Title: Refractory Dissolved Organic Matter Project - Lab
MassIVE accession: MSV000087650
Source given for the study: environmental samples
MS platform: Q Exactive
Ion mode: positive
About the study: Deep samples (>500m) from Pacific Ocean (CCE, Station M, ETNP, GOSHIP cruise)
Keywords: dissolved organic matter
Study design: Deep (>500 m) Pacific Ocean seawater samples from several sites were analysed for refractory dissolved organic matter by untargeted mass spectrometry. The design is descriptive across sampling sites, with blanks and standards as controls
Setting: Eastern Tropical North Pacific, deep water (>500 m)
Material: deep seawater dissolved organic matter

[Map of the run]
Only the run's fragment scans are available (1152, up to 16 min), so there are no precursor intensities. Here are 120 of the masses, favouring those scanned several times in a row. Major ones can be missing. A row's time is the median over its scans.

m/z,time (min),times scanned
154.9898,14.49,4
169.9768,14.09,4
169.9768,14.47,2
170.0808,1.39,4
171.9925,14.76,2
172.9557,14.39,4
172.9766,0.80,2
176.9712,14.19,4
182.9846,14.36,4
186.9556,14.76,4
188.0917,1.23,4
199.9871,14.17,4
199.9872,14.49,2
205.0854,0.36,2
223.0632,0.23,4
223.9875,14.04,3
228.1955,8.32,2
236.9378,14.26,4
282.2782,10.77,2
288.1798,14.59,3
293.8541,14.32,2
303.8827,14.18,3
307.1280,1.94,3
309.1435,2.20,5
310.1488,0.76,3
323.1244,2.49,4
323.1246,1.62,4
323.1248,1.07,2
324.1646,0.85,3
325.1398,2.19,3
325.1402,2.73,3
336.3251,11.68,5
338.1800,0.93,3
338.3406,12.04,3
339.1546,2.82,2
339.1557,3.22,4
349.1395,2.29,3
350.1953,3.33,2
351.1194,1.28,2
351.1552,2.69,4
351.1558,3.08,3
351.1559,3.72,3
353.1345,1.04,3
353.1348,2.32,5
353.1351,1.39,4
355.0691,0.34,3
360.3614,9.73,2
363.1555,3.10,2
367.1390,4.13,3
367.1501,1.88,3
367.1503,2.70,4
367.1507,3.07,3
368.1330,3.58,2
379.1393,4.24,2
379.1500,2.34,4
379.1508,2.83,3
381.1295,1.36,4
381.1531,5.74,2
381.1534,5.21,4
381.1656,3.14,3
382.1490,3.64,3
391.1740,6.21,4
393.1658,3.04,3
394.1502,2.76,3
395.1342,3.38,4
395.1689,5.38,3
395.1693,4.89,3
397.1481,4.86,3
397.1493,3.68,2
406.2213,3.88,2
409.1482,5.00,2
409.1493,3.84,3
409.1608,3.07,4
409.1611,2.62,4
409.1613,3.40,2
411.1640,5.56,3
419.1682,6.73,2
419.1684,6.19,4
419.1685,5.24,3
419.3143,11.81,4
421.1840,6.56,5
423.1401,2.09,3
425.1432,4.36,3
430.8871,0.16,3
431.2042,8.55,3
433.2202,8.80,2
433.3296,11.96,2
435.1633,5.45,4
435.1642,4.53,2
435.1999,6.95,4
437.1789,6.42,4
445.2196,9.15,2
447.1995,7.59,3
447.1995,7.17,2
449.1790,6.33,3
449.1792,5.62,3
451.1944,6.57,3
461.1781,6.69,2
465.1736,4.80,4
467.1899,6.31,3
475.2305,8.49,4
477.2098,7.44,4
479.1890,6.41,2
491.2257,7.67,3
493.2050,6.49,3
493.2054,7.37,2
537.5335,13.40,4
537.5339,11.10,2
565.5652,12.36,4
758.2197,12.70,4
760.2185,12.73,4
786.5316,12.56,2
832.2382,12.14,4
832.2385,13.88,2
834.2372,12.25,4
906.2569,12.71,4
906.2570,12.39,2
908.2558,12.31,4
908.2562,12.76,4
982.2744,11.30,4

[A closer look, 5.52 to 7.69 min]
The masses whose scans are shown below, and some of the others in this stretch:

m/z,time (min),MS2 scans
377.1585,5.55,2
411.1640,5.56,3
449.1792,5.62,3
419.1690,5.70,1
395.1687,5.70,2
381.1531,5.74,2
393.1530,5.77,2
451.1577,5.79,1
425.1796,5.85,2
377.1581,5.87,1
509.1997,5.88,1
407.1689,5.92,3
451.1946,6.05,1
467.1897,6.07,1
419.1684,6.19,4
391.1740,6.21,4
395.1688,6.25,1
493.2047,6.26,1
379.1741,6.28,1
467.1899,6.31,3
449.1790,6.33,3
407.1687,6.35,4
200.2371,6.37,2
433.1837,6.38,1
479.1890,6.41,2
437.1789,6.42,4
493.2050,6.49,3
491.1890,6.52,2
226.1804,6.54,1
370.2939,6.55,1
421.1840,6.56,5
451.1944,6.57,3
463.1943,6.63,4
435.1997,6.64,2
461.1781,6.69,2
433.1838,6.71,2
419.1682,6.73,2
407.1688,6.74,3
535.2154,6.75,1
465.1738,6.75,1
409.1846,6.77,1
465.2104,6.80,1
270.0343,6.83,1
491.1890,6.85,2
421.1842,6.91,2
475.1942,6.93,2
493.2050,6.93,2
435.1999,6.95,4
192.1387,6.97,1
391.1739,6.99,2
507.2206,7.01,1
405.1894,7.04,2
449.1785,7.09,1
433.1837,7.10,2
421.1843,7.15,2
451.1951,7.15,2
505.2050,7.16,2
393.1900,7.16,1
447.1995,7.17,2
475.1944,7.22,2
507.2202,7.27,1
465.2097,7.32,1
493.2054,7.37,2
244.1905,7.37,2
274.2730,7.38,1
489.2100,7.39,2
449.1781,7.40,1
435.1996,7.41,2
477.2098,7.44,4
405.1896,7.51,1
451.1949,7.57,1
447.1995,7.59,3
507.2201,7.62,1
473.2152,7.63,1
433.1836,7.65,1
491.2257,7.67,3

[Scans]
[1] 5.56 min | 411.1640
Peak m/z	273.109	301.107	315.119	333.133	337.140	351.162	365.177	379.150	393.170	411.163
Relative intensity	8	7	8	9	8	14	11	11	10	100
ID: The ion is C20H27O9+. A better scan would help confirm this.

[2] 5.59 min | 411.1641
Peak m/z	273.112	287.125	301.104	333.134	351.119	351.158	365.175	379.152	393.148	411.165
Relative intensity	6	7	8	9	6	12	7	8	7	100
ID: Ion formula probably C20H27O9+.

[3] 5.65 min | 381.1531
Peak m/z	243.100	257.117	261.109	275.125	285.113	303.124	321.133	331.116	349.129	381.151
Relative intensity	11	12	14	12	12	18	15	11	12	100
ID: Ion C19H25O8+, likely [M+H]+ of C19H24O8; structure open.

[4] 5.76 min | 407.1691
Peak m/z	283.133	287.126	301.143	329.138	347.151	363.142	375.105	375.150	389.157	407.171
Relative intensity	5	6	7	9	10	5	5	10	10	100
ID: Ion C21H27O8+, likely [M+H]+ of C21H26O8; structure open. (p = 0.86).
Peak assignments: 407.171 = precursor; 389.157 = C21H25O7+; 363.142 = C19H23O7+; 329.138 = C19H21O5+; 301.143 = C18H21O4+; 287.126 = C17H19O4+; 283.133 = C18H19O3+

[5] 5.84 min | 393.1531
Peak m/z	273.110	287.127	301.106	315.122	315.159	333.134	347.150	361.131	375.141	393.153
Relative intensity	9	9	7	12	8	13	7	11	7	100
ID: Ion C20H25O8+, likely [M+H]+ of C20H24O8; structure open. (p = 0.88).
Peak assignments: 393.153 = precursor; 375.141 = C20H23O7+; 315.159 = C19H23O4+; 315.122 = C18H19O5+; 301.106 = C17H17O5+; 287.127 = C17H19O4+; 273.110 = C16H17O4+

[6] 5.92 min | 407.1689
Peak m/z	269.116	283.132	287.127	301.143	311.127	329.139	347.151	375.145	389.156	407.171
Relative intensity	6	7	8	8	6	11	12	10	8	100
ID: Ion C21H27O8+, likely [M+H]+ of C21H26O8; structure open. (p = 0.86).
Peak assignments: 407.171 = precursor; 389.156 = C21H25O7+; 311.127 = C19H19O4+; 301.143 = C18H21O4+; 287.127 = C17H19O4+; 283.132 = C18H19O3+; 269.116 = C17H17O3+

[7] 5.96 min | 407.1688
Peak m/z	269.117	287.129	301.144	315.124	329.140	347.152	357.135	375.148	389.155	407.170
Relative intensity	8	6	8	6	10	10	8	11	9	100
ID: The ion is C21H27O8+. A better scan would help confirm this.

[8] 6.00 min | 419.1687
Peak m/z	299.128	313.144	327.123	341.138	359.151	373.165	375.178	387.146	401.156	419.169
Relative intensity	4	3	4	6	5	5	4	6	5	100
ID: Ion formula probably C22H27O8+. (p = 0.88).
Peak assignments: 419.169 = precursor; 375.178 = C21H27O6+; 341.138 = C20H21O5+; 299.128 = C18H19O4+

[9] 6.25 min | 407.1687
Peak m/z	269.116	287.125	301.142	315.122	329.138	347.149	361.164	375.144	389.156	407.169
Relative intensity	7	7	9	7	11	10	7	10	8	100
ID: The ion is C21H27O8+. (p = 0.92).
Peak assignments: 407.169 = precursor; 389.156 = C21H25O7+; 375.144 = C20H23O7+; 361.164 = C20H25O6+; 347.149 = C19H23O6+; 329.138 = C19H21O5+; 315.122 = C18H19O5+; 301.142 = C18H21O4+; 287.125 = C17H19O4+; 269.116 = C17H17O3+

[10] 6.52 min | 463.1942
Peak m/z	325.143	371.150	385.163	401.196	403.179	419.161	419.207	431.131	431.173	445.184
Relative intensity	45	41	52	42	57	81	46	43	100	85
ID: The ion is C24H31O9+. A better scan would help confirm this.

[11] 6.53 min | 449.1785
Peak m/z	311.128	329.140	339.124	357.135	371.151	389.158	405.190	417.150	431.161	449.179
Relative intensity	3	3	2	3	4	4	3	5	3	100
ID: Ion formula probably C23H29O9+. A better scan would help confirm this.

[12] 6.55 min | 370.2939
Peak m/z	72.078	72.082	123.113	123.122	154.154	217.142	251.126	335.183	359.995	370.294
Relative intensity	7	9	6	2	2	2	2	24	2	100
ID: The ion is C21H40NO4+. A better scan would help confirm this.

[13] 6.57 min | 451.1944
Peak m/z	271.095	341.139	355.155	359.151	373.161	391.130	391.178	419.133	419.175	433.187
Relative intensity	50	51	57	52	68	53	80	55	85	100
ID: Ion formula probably C23H31O9+. A better scan would help confirm this.

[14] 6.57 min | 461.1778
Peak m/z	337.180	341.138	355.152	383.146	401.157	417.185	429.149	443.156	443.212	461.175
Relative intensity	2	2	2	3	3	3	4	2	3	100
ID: Precursor loses CH4O to 429.149, C2H4O2 to 401.157.

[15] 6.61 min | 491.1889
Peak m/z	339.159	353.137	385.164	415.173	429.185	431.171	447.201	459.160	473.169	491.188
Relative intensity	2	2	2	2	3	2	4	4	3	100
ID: Ion formula probably C23H32NaO10+. A better scan would help confirm this. (p = 0.74).
Peak assignments: 491.188 = precursor; 459.160 = C22H28NaO9+; 429.185 = C22H30NaO7+; 415.173 = C23H27O7+; 385.164 = C22H25O6+; 353.137 = C21H21O5+; 339.159 = C21H23O4+

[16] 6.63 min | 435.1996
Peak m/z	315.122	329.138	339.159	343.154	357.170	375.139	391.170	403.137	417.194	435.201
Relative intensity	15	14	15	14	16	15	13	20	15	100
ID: Ion C23H31O8+, likely [M+H]+ of C23H30O8; structure open.

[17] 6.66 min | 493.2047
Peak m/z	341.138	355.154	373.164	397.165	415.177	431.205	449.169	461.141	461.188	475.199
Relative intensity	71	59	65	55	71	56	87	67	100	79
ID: The ion is C25H33O10+. A better scan would help confirm this. (p = 0.91).
Peak assignments: 431.205 = C24H31O7+; 373.164 = C21H25O6+; 355.154 = C21H23O5+; 341.138 = C20H21O5+

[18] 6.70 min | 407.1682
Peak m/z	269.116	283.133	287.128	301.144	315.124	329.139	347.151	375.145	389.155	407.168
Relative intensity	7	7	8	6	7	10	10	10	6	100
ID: Ion formula probably C21H27O8+. A better scan would help confirm this.

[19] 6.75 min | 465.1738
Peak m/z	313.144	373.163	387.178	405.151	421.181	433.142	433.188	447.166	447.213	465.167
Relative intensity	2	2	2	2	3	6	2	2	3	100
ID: Precursor loses C2H4O2 to 405.151.

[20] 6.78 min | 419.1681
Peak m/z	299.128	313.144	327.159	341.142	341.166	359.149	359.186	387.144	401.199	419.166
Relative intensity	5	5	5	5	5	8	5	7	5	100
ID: Ion formula probably C22H27O8+. A better scan would help confirm this.

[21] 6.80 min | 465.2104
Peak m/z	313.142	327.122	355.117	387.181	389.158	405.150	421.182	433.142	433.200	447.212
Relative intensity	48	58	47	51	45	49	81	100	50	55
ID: Ion formula probably C24H33O9+. A better scan would help confirm this.

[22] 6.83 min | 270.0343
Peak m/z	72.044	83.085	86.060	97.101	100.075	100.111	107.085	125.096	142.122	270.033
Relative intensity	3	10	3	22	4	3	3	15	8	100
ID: Candidate ion formulas, none certain: C12H13ClNO2S+ 0.87. Top candidate: [M+H]+ of C12H12ClNO2S. Assuming C12H13ClNO2S+: assigned product ions: 107.085 C8H11+, 100.075 C5H10NO+, 86.060 C4H8NO+, 83.085 C6H11+, 72.044 C3H6NO+.

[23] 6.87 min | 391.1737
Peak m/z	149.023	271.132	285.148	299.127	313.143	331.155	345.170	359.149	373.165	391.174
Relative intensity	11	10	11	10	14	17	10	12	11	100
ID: Ion C21H27O7+, likely [M+H]+ of C21H26O7; structure open. (p = 0.93).
Peak assignments: 391.174 = precursor; 313.143 = C19H21O4+; 299.127 = C18H19O4+; 285.148 = C18H21O3+; 271.132 = C17H19O3+; 149.023 = C8H5O3+

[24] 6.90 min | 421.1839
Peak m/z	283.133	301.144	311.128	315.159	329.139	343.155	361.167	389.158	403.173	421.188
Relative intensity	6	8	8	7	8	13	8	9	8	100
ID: Precursor loses H2O to 403.173, CH4O to 389.158.

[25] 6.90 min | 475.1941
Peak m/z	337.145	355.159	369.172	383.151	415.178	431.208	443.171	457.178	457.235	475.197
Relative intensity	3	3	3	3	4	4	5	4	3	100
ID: Ion formula probably C25H31O9+. A better scan would help confirm this.

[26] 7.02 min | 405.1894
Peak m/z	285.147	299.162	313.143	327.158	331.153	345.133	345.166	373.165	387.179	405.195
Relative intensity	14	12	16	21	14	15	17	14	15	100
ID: Precursor loses H2O to 387.179.

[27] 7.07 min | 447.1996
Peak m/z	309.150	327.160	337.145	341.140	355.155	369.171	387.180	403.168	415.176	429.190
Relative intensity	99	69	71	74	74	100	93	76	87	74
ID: Ion formula probably C24H31O8+. A better scan would help confirm this.

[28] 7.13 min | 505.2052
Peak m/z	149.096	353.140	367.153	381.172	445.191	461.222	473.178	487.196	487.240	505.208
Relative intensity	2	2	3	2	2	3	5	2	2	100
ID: Precursor loses CH4O to 473.178. Low-mass fragments fit 149.096 C10H13O+.

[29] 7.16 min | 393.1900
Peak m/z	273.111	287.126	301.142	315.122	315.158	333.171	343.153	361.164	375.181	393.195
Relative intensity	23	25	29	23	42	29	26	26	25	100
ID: Ion C21H29O7+, likely [M+H]+ of C21H28O7; structure open. (p = 0.84).
Peak assignments: 361.164 = C20H25O6+; 343.153 = C20H23O5+; 315.158 = C19H23O4+; 315.122 = C18H19O5+; 301.142 = C18H21O4+; 287.126 = C17H19O4+; 273.111 = C16H17O4+

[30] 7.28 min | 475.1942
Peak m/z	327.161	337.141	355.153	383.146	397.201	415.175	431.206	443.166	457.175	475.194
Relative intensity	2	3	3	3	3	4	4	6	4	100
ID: Ion formula probably C25H31O9+. This ion alone may not settle the call. (p = 0.52).
Peak assignments: 475.194 = precursor; 443.166 = C24H27O8+; 431.206 = C24H31O7+; 415.175 = C23H27O7+; 397.201 = C24H29O5+; 383.146 = C22H23O6+; 355.153 = C21H23O5+; 337.141 = C21H21O4+

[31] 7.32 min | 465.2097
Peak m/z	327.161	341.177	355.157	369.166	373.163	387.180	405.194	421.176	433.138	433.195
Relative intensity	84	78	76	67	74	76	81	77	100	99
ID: Ion formula probably C24H33O9+. A better scan would help confirm this.

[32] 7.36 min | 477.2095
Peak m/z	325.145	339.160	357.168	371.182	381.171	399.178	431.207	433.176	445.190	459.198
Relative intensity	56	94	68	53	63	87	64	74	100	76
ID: The ion is C25H33O9+. A better scan would help confirm this.

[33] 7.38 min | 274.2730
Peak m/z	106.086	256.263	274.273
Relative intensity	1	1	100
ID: Ion formula probably C16H36NO2+. A better scan would help confirm this. (p = 0.85).
Possible structures for C16H32O2 [M+NH4]+ (probability): Palmitic acid, CCCCCCCCCCCCCCCC(=O)O (27%); something else (73%)
Peak assignments: 274.273 = precursor; 256.263 = C16H34NO+; 106.086 = C4H12NO2+

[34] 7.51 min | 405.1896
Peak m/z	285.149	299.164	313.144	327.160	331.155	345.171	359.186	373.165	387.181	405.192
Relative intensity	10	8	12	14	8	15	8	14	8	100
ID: Candidate ion formulas, none certain: C23H25N4O3+ 0.16.

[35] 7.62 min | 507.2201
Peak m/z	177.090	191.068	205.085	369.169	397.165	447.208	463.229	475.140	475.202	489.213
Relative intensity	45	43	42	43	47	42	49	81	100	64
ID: Ion formula probably C26H35O10+. A better scan would help confirm this. (p = 0.76).
Peak assignments: 463.229 = C25H35O8+; 369.169 = C22H25O5+; 205.085 = C12H13O3+; 177.090 = C11H13O2+

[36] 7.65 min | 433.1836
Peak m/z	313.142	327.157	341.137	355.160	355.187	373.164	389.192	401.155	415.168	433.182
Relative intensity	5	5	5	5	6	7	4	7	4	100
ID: Ion formula probably C23H29O8+. A better scan would help confirm this. (p = 0.68).
Peak assignments: 433.182 = precursor; 373.164 = C21H25O6+; 341.137 = C20H21O5+; 327.157 = C20H23O4+; 313.142 = C19H21O4+

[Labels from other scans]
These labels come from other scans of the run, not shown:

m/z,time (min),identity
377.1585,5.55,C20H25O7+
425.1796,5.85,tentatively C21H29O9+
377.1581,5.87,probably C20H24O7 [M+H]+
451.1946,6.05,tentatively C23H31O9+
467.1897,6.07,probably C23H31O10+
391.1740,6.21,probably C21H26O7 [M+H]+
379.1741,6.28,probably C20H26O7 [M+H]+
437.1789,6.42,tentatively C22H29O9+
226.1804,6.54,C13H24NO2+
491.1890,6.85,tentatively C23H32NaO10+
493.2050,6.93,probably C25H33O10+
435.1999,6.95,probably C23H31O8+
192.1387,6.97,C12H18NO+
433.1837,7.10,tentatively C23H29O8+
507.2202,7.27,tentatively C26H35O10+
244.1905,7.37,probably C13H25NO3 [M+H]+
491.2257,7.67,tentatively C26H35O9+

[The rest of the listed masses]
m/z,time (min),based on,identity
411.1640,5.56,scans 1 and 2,probably C20H27O9+
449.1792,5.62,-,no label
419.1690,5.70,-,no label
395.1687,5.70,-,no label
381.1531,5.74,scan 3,probably C19H24O8 [M+H]+
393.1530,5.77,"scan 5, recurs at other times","probably C20H24O8 [M+H]+ (perhaps background, or a peak's tail)"
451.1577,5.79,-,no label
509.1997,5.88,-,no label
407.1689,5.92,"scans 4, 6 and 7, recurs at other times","probably C21H26O8 [M+H]+ (perhaps background, or a peak's tail)"
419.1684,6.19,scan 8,tentatively C22H27O8+
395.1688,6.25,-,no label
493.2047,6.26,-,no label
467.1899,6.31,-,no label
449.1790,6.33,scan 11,tentatively C23H29O9+
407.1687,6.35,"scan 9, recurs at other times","C21H27O8+ (perhaps background, or a peak's tail)"
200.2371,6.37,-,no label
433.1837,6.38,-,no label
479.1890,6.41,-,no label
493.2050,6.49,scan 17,probably C25H33O10+
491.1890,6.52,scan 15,tentatively C23H32NaO10+
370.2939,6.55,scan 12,probably C21H40NO4+
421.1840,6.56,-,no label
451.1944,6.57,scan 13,tentatively C23H31O9+
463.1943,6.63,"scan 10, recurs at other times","probably C24H31O9+ (perhaps background, or a peak's tail)"
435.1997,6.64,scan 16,probably C23H30O8 [M+H]+
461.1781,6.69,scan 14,no label
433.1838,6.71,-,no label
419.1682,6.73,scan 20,tentatively C22H27O8+
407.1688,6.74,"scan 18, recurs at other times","tentatively C21H27O8+ (perhaps background, or a peak's tail)"
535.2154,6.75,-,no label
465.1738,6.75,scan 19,no label
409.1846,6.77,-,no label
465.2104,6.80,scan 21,tentatively C24H33O9+
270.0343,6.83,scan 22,no label
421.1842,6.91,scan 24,no label
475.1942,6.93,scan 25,tentatively C25H31O9+
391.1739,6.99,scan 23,probably C21H26O7 [M+H]+
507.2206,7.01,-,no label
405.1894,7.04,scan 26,no label
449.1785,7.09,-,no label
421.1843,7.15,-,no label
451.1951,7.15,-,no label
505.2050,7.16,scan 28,no label
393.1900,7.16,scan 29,probably C21H28O7 [M+H]+
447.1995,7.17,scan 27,tentatively C24H31O8+
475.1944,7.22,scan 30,tentatively C25H31O9+
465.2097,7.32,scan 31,tentatively C24H33O9+
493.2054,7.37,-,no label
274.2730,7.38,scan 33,tentatively C16H36NO2+
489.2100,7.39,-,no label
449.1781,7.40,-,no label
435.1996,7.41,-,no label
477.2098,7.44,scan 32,probably C25H33O9+
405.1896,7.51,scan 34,no label
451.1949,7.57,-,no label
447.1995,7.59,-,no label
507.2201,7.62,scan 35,tentatively C26H35O10+
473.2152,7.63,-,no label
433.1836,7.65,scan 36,tentatively C23H29O8+